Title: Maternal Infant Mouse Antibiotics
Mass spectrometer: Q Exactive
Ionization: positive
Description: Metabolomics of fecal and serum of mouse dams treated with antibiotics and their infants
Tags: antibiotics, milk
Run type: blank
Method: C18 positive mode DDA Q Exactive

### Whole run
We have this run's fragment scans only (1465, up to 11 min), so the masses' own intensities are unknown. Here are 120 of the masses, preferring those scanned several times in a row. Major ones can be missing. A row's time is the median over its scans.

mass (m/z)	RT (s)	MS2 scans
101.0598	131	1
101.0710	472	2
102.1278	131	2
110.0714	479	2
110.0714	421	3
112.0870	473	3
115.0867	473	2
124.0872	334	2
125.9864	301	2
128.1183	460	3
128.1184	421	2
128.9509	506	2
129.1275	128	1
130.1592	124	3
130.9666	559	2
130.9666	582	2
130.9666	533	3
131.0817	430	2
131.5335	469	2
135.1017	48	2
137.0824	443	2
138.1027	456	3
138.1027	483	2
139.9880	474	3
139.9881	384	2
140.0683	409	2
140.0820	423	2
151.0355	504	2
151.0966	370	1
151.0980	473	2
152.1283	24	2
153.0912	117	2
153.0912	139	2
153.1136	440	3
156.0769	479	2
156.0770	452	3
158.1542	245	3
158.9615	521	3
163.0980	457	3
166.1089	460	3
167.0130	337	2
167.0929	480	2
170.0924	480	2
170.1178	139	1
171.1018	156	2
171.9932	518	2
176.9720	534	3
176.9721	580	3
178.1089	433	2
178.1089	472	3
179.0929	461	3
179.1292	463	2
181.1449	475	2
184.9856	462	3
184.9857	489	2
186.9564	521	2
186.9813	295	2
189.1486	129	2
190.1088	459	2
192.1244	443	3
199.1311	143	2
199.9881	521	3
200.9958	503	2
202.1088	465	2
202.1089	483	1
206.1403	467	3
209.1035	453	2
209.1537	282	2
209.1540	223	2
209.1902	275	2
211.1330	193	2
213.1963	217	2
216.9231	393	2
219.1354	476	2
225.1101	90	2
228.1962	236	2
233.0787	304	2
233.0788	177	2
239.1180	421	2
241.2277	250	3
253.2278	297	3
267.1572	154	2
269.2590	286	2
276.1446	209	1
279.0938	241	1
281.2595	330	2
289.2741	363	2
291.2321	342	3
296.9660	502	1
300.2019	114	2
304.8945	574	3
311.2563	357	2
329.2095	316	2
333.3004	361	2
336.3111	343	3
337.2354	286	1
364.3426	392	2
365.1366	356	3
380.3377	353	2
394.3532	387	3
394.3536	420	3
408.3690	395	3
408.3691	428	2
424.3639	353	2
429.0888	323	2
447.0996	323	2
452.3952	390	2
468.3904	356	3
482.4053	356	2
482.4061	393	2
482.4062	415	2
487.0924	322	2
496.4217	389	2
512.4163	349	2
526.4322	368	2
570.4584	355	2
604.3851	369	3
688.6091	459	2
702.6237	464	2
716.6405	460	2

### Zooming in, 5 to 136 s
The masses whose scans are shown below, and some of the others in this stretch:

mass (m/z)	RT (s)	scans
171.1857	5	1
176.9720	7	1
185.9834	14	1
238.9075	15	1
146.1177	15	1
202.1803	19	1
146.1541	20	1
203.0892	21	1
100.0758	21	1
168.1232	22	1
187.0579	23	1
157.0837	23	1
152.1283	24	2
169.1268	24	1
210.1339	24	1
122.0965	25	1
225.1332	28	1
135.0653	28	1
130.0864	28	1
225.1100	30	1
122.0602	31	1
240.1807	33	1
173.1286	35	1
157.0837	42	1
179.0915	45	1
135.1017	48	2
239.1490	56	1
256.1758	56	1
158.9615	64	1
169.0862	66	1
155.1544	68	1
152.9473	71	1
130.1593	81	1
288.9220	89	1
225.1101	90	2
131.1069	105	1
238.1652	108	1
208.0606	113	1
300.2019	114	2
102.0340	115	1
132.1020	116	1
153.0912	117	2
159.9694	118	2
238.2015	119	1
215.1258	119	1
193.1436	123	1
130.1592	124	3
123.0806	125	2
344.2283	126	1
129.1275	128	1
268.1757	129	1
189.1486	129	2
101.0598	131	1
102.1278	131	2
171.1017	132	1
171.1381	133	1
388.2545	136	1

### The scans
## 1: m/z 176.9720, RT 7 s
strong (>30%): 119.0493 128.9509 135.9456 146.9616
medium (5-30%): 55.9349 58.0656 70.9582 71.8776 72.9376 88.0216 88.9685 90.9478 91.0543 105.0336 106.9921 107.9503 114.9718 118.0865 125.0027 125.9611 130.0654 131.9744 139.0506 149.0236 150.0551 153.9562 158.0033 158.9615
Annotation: Reads as inorganic or metal-containing ion.

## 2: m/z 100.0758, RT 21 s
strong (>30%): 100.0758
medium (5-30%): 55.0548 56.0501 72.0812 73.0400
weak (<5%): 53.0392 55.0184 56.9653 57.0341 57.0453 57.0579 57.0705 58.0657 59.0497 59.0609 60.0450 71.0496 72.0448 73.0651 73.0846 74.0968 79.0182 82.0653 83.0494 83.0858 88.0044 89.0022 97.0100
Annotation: Ion formula C5H10NO+; adduct and structure open.
Peak assignments:
m/z 55.0548 C4H7+ (loss of CH3NO)
m/z 56.0501 C3H6N+ (loss of C2H4O)
m/z 57.0705 C4H9+ (loss of HNCO)
m/z 58.0657 C3H8N+ (loss of C2H2O)
m/z 59.0497 C3H7O+ (loss of C2H3N)
m/z 60.0450 C2H6NO+ (loss of C3H4)
m/z 71.0496 C4H7O+ (loss of CH3N)
m/z 72.0448 C3H6NO+ (loss of C2H4)
m/z 72.0812 C4H10N+ (loss of CO)
m/z 82.0653 C5H8N+ (loss of H2O)
m/z 83.0494 C5H7O+ (loss of NH3)
m/z 100.0758 C5H10NO+ precursor

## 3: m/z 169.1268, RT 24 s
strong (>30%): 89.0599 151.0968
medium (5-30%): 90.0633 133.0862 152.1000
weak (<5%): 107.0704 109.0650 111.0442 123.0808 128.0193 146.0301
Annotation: [M+NH4]+ of C6H14O4, probably Triethylene glycol, OCCOCCOCCO. Likely class: Organooxygen compounds. What was isolated is the M+1 isotope of that ion.

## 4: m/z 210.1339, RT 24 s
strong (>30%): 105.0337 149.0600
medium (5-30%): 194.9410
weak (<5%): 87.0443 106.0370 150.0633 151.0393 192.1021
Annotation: Best ion formula, uncertain: C8H20NO5+. Another ion of the same compound would help confirm this. Some main peaks are unassigned, so the spectrum may be mixed.

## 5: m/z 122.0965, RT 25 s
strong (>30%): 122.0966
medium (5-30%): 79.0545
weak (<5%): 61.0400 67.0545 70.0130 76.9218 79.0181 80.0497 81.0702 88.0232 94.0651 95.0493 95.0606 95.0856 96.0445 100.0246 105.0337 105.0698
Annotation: Ion formula C8H12N+; adduct and structure open.
Peak assignments:
m/z 67.0545 C5H7+ (loss of C3H5N)
m/z 79.0545 C6H7+ (loss of C2H5N)
m/z 80.0497 C5H6N+ (loss of C3H6)
m/z 81.0702 C6H9+ (loss of C2H3N)
m/z 94.0651 C6H8N+ (loss of C2H4)
m/z 95.0856 C7H11+ (loss of HCN)
m/z 105.0698 C8H9+ (loss of NH3)
m/z 122.0966 C8H12N+ precursor
Possible structures for C8H11N [M+H]+ (probability):
7-azatricyclo[4.3.0.02,4]non-4-ene, C1=C2CC2C2CCNC12, p=0.05
2-cyclohexylideneacetonitrile, N#CC=C1CCCCC1, p=0.04
4-methyl-3,4-dihydroazocine, CC1C=CC=CN=CC1, p=0.04
something else, p=0.87

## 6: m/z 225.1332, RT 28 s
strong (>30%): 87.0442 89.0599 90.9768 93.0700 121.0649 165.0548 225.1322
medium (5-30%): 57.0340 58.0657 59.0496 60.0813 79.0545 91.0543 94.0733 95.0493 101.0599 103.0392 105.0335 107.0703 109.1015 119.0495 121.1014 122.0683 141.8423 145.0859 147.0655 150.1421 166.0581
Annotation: Small ions: 107.0703 C4H11O3+, 89.0599 C4H9O2+, 60.0813 C3H10N+, 59.0496 C3H7O+, 58.0657 C3H8N+, 57.0340 C3H5O+.

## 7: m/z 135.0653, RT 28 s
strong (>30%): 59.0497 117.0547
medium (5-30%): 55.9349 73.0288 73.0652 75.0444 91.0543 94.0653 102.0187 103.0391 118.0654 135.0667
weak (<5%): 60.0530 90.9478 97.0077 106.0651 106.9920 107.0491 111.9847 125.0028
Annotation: Likely formula C5H10O4 ([M+H]+, ion C5H11O4+).
Peak assignments:
m/z 59.0497 C3H7O+ (loss of C2H4O3)
m/z 73.0288 C3H5O2+ (loss of C2H6O2)
m/z 73.0652 C4H9O+ (loss of CH2O3)
m/z 75.0444 C3H7O2+ (loss of C2H4O2)
m/z 103.0391 C4H7O3+ (loss of CH4O)
m/z 117.0547 C5H9O3+ (loss of H2O)
m/z 135.0667 C5H11O4+ precursor

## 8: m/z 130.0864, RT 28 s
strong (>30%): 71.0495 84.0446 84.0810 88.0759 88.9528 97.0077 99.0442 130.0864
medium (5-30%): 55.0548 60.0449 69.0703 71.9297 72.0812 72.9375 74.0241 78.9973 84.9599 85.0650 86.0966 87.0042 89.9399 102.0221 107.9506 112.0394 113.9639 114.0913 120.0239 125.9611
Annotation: Likely formula C6H11NO2 ([M+H]+, ion C6H12NO2+).
Peak assignments:
m/z 55.0548 C4H7+ (loss of C2H5NO2)
m/z 60.0449 C2H6NO+ (loss of C4H6O)
m/z 69.0703 C5H9+ (loss of CH3NO2)
m/z 71.0495 C4H7O+ (loss of C2H5NO)
m/z 72.0812 C4H10N+ (loss of C2H2O2)
m/z 74.0241 C2H4NO2+ (loss of C4H8)
m/z 84.0446 C4H6NO+ (loss of C2H6O)
m/z 84.0810 C5H10N+ (loss of CH2O2)
m/z 85.0650 C5H9O+ (loss of CH3NO)
m/z 86.0966 C5H12N+ (loss of CO2)
m/z 88.0759 C4H10NO+ (loss of C2H2O)
m/z 99.0442 C5H7O2+ (loss of CH5N)
m/z 130.0864 C6H12NO2+ precursor

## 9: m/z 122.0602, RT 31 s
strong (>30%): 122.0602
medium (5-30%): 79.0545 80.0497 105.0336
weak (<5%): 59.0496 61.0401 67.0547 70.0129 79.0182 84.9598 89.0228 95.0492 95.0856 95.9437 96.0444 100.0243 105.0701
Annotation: Ion formula C7H8NO+; adduct and structure open.
Peak assignments:
m/z 67.0547 C5H7+ (loss of C2HNO)
m/z 79.0182 C5H3O+ (loss of C2H5N)
m/z 79.0545 C6H7+ (loss of HNCO)
m/z 80.0497 C5H6N+ (loss of C2H2O)
m/z 95.0492 C6H7O+ (loss of HCN)
m/z 96.0444 C5H6NO+ (loss of C2H2)
m/z 105.0336 C7H5O+ (loss of NH3)
m/z 122.0602 C7H8NO+ precursor

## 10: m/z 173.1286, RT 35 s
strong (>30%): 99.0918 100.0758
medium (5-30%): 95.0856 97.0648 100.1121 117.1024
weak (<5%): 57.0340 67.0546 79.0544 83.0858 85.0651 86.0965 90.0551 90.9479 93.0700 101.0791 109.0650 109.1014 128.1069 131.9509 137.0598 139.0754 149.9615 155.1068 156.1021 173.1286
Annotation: Likely formula C8H16N2O2 ([M+H]+, ion C8H17N2O2+). Likely class: Carboxylic acids and derivatives.
Peak assignments:
m/z 67.0546 C5H7+
m/z 90.0551 C3H8NO2+ (loss of C5H9N)
m/z 95.0856 C7H11+ (loss of CH6N2O2)
m/z 97.0648 C6H9O+ (loss of C2H8N2O)
m/z 99.0918 C5H11N2+ (loss of C3H6O2)
m/z 100.0758 C5H10NO+ (loss of C3H7NO)
m/z 100.1121 C6H14N+ (loss of C2H3NO2)
m/z 117.1024 C5H13N2O+ (loss of C3H4O)
m/z 173.1286 C8H17N2O2+ precursor

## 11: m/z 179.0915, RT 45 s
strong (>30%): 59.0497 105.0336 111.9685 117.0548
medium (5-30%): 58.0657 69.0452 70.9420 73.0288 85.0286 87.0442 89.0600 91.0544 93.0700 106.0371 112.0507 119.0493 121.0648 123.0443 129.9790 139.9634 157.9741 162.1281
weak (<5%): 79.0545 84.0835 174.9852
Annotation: Likely formula C7H14O5 ([M+H]+, ion C7H15O5+).
Peak assignments:
m/z 59.0497 C3H7O+
m/z 73.0288 C3H5O2+
m/z 79.0545 C6H7+
m/z 85.0286 C4H5O2+
m/z 87.0442 C4H7O2+ (loss of C3H8O3)
m/z 89.0600 C4H9O2+ (loss of C3H6O3)
m/z 117.0548 C5H9O3+ (loss of C2H6O2)

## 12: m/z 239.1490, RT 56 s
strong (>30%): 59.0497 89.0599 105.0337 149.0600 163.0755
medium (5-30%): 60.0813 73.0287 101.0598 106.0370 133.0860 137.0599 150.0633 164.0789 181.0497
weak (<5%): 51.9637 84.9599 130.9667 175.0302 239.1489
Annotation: Ion formula C10H23O6+; adduct and structure open. Possibly formed in the source.
Peak assignments:
m/z 59.0497 C3H7O+
m/z 73.0287 C3H5O2+
m/z 89.0599 C4H9O2+
m/z 101.0598 C5H9O2+
m/z 105.0337 C7H5O+
m/z 133.0860 C6H13O3+
m/z 137.0599 C8H9O2+
m/z 239.1489 C10H23O6+ precursor

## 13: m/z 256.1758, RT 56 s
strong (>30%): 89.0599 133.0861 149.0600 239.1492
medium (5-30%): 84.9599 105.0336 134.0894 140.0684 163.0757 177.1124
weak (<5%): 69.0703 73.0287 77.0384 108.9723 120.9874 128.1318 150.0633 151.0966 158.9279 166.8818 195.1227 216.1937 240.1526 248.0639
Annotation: Tentatively pentaethylene glycol, OCCOCCOCCOCCOCCO (C10H22O6, [M+NH4]+).
Peak assignments:
m/z 89.0599 C4H9O2+
m/z 105.0336 C7H5O+
m/z 133.0861 C6H13O3+
m/z 177.1124 C8H17O4+
m/z 239.1492 C10H23O6+ (loss of NH3)
Possible structures for C10H22O6 [M+NH4]+ (probability):
pentaethylene glycol, OCCOCCOCCOCCOCCO, p=0.65
something else, p=0.35

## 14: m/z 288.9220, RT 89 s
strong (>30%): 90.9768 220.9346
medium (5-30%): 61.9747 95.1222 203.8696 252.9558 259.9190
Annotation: Reads as inorganic or metal-containing ion.

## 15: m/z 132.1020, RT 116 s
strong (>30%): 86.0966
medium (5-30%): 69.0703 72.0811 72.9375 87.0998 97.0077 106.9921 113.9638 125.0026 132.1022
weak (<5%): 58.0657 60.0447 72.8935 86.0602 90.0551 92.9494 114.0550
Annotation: Likely formula C6H13NO2 ([M+H]+, ion C6H14NO2+). A better scan would help confirm this.
Peak assignments:
m/z 69.0703 C5H9+ (loss of CH5NO2)
m/z 72.0811 C4H10N+ (loss of C2H4O2)
m/z 86.0966 C5H12N+ (loss of CH2O2)
m/z 132.1022 C6H14NO2+ precursor
Possible structures for C6H13NO2 [M+H]+ (probability):
Isoleucine, CCC(C)C(N)C(=O)O, p=0.09
Leucine, CC(C)CC(N)C(=O)O, p=0.09
2-(propylamino)propanoic acid, CCCNC(C)C(=O)O, p=0.03
something else, p=0.79

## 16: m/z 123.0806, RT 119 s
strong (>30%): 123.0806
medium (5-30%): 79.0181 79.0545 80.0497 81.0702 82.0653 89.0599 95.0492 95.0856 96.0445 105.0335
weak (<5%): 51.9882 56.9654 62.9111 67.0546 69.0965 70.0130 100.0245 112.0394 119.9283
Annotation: Likely formula C8H10O ([M+H]+, ion C8H11O+).

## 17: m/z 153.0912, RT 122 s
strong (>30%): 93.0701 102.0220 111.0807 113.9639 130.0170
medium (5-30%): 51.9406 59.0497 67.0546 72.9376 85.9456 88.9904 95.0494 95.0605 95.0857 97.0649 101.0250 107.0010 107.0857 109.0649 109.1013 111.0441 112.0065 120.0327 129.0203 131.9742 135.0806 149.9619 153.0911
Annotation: Likely formula C9H12O2 ([M+H]+, ion C9H13O2+). Some main peaks are unassigned, so the spectrum may be mixed.

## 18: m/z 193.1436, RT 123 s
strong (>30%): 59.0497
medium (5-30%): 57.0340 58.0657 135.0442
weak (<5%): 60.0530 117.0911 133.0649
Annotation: Likely formula C9H20O4 ([M+H]+, ion C9H21O4+). Likely class: Organooxygen compounds.
Peak assignments:
m/z 57.0340 C3H5O+
m/z 59.0497 C3H7O+
Possible structures for C9H20O4 [M+H]+ (probability):
2-[2-(2-hydroxypropoxy)propoxy]propan-1-ol, CC(O)COC(C)COC(C)CO, p=0.34
3-[3-(3-hydroxypropoxy)propoxy]propan-1-ol, OCCCOCCCOCCCO, p=0.28
1-[2-(2-hydroxypropoxy)propoxy]propan-2-ol, CC(O)COCC(C)OCC(C)O, p=0.05
something else, p=0.33

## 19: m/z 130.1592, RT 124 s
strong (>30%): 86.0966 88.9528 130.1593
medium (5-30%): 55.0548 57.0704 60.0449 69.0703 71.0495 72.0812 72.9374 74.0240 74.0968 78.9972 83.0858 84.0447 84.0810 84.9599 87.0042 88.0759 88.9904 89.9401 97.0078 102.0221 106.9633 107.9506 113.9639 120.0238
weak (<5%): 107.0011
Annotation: Best ion formula, uncertain: C8H20N+. A better scan would help confirm this.

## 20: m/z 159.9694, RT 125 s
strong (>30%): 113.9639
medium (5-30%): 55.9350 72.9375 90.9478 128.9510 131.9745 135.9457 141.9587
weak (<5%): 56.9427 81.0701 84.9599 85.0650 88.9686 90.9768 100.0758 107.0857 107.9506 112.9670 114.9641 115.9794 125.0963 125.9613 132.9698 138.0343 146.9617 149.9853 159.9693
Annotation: Reads as inorganic or metal-containing ion.

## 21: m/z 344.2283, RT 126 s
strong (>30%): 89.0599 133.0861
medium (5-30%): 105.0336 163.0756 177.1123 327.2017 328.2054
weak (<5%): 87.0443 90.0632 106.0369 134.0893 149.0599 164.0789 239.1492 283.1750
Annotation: heptaethylene glycol, OCCOCCOCCOCCOCCOCCOCCO; C14H30O8, [M+NH4]+. No standard was run. Likely class: Organooxygen compounds.
Peak assignments:
m/z 89.0599 C4H9O2+
m/z 105.0336 C7H5O+
m/z 133.0861 C6H13O3+
m/z 163.0756 C10H11O2+
m/z 177.1123 C8H17O4+
m/z 327.2017 C14H31O8+ (loss of NH3)
Possible structures for C14H30O8 [M+NH4]+ (probability):
heptaethylene glycol, OCCOCCOCCOCCOCCOCCOCCO, p=0.96
something else, p=0.04

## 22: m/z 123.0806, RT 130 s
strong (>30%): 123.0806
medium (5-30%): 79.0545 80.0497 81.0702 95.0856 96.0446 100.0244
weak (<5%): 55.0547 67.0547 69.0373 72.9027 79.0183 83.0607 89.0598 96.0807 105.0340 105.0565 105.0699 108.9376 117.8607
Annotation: Ion formula C8H11O+; adduct and structure open. Possibly formed in the source.

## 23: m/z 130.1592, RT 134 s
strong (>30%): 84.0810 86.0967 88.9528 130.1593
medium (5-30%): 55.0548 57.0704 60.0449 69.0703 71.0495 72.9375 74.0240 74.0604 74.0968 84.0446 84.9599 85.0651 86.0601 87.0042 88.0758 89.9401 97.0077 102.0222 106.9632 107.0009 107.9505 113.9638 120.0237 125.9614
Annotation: Best ion formula, uncertain: C8H20N+. A better scan would help confirm this. Some main peaks are unassigned, so the spectrum may be mixed.

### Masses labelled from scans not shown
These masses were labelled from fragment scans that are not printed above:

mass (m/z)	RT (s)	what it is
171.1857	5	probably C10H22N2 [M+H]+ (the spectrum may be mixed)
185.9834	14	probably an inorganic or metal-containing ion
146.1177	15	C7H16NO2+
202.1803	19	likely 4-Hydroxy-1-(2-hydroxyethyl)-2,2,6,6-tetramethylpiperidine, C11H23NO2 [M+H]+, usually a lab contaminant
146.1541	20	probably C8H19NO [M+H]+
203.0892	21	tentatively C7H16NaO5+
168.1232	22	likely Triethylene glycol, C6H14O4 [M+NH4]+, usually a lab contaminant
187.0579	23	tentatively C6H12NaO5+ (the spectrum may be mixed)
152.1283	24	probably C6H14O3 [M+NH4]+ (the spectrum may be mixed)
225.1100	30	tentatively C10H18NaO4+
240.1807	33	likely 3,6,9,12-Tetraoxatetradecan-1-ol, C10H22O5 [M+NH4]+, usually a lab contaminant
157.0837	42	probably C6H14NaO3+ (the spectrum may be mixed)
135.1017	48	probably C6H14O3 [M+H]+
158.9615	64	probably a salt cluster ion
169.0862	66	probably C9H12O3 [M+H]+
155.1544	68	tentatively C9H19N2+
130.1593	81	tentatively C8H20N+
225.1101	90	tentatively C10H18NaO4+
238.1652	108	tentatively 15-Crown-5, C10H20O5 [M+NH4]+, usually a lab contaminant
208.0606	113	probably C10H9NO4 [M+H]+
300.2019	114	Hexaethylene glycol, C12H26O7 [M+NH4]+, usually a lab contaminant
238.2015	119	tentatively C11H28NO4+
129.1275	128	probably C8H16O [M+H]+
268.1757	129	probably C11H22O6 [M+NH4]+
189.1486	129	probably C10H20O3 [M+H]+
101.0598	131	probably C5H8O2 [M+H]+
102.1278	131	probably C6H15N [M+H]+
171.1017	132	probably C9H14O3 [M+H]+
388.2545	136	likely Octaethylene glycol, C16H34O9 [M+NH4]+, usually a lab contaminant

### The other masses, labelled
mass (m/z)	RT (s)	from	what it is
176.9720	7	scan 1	probably an inorganic or metal-containing ion
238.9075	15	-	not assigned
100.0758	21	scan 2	C5H10NO+
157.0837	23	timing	probably [M+Na]+ of the molecule that gives 152.1283 (C6H14O3)
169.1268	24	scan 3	perhaps an isotope peak of C6H18NO4+
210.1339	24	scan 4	tentatively C8H20NO5+ (the spectrum may be mixed)
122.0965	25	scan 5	C8H12N+
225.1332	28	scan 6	not assigned
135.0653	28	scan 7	probably C5H10O4 [M+H]+
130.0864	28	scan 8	probably C6H11NO2 [M+H]+
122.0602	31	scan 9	C7H8NO+
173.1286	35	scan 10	probably C8H16N2O2 [M+H]+
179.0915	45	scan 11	probably C7H14O5 [M+H]+
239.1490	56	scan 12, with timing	probably [M+H]+ of the molecule that gives 256.1758 (tentatively pentaethylene glycol), usually a lab contaminant
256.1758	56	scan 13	tentatively pentaethylene glycol, C10H22O6 [M+NH4]+, usually a lab contaminant
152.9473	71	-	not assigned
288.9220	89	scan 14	probably an inorganic or metal-containing ion
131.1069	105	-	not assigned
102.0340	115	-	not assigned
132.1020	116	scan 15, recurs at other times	probably C6H13NO2 [M+H]+ (perhaps background, or a peak's tail)
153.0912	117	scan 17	probably C9H12O2 [M+H]+ (the spectrum may be mixed)
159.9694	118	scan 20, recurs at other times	probably an inorganic or metal-containing ion (perhaps background, or a peak's tail)
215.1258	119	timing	probably [M+Na]+ of the molecule that gives 193.1436 (C9H20O4)
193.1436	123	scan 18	probably C9H20O4 [M+H]+
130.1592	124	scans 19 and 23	tentatively C8H20N+
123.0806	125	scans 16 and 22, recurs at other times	probably C8H10O [M+H]+ (perhaps background, or a peak's tail)
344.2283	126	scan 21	heptaethylene glycol, C14H30O8 [M+NH4]+, usually a lab contaminant
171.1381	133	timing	probably [M+H-H2O]+ of the molecule that gives 189.1486 (C10H20O3)

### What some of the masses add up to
- At 24 s, 2 masses probably come from one molecule, C6H14O3: 152.1283 [M+NH4]+ and 157.0837 [M+Na]+.
- At 56 s, 2 masses probably come from one molecule, tentatively pentaethylene glycol (C10H22O6), usually a lab contaminant: 256.1758 [M+NH4]+ and 239.1490 [M+H]+.
- At 123 s, 2 masses probably come from one molecule, C9H20O4: 193.1436 [M+H]+ and 215.1258 [M+Na]+.
- At 129 s, 2 masses probably come from one molecule, C10H20O3: 189.1486 [M+H]+ and 171.1381 [M+H-H2O]+.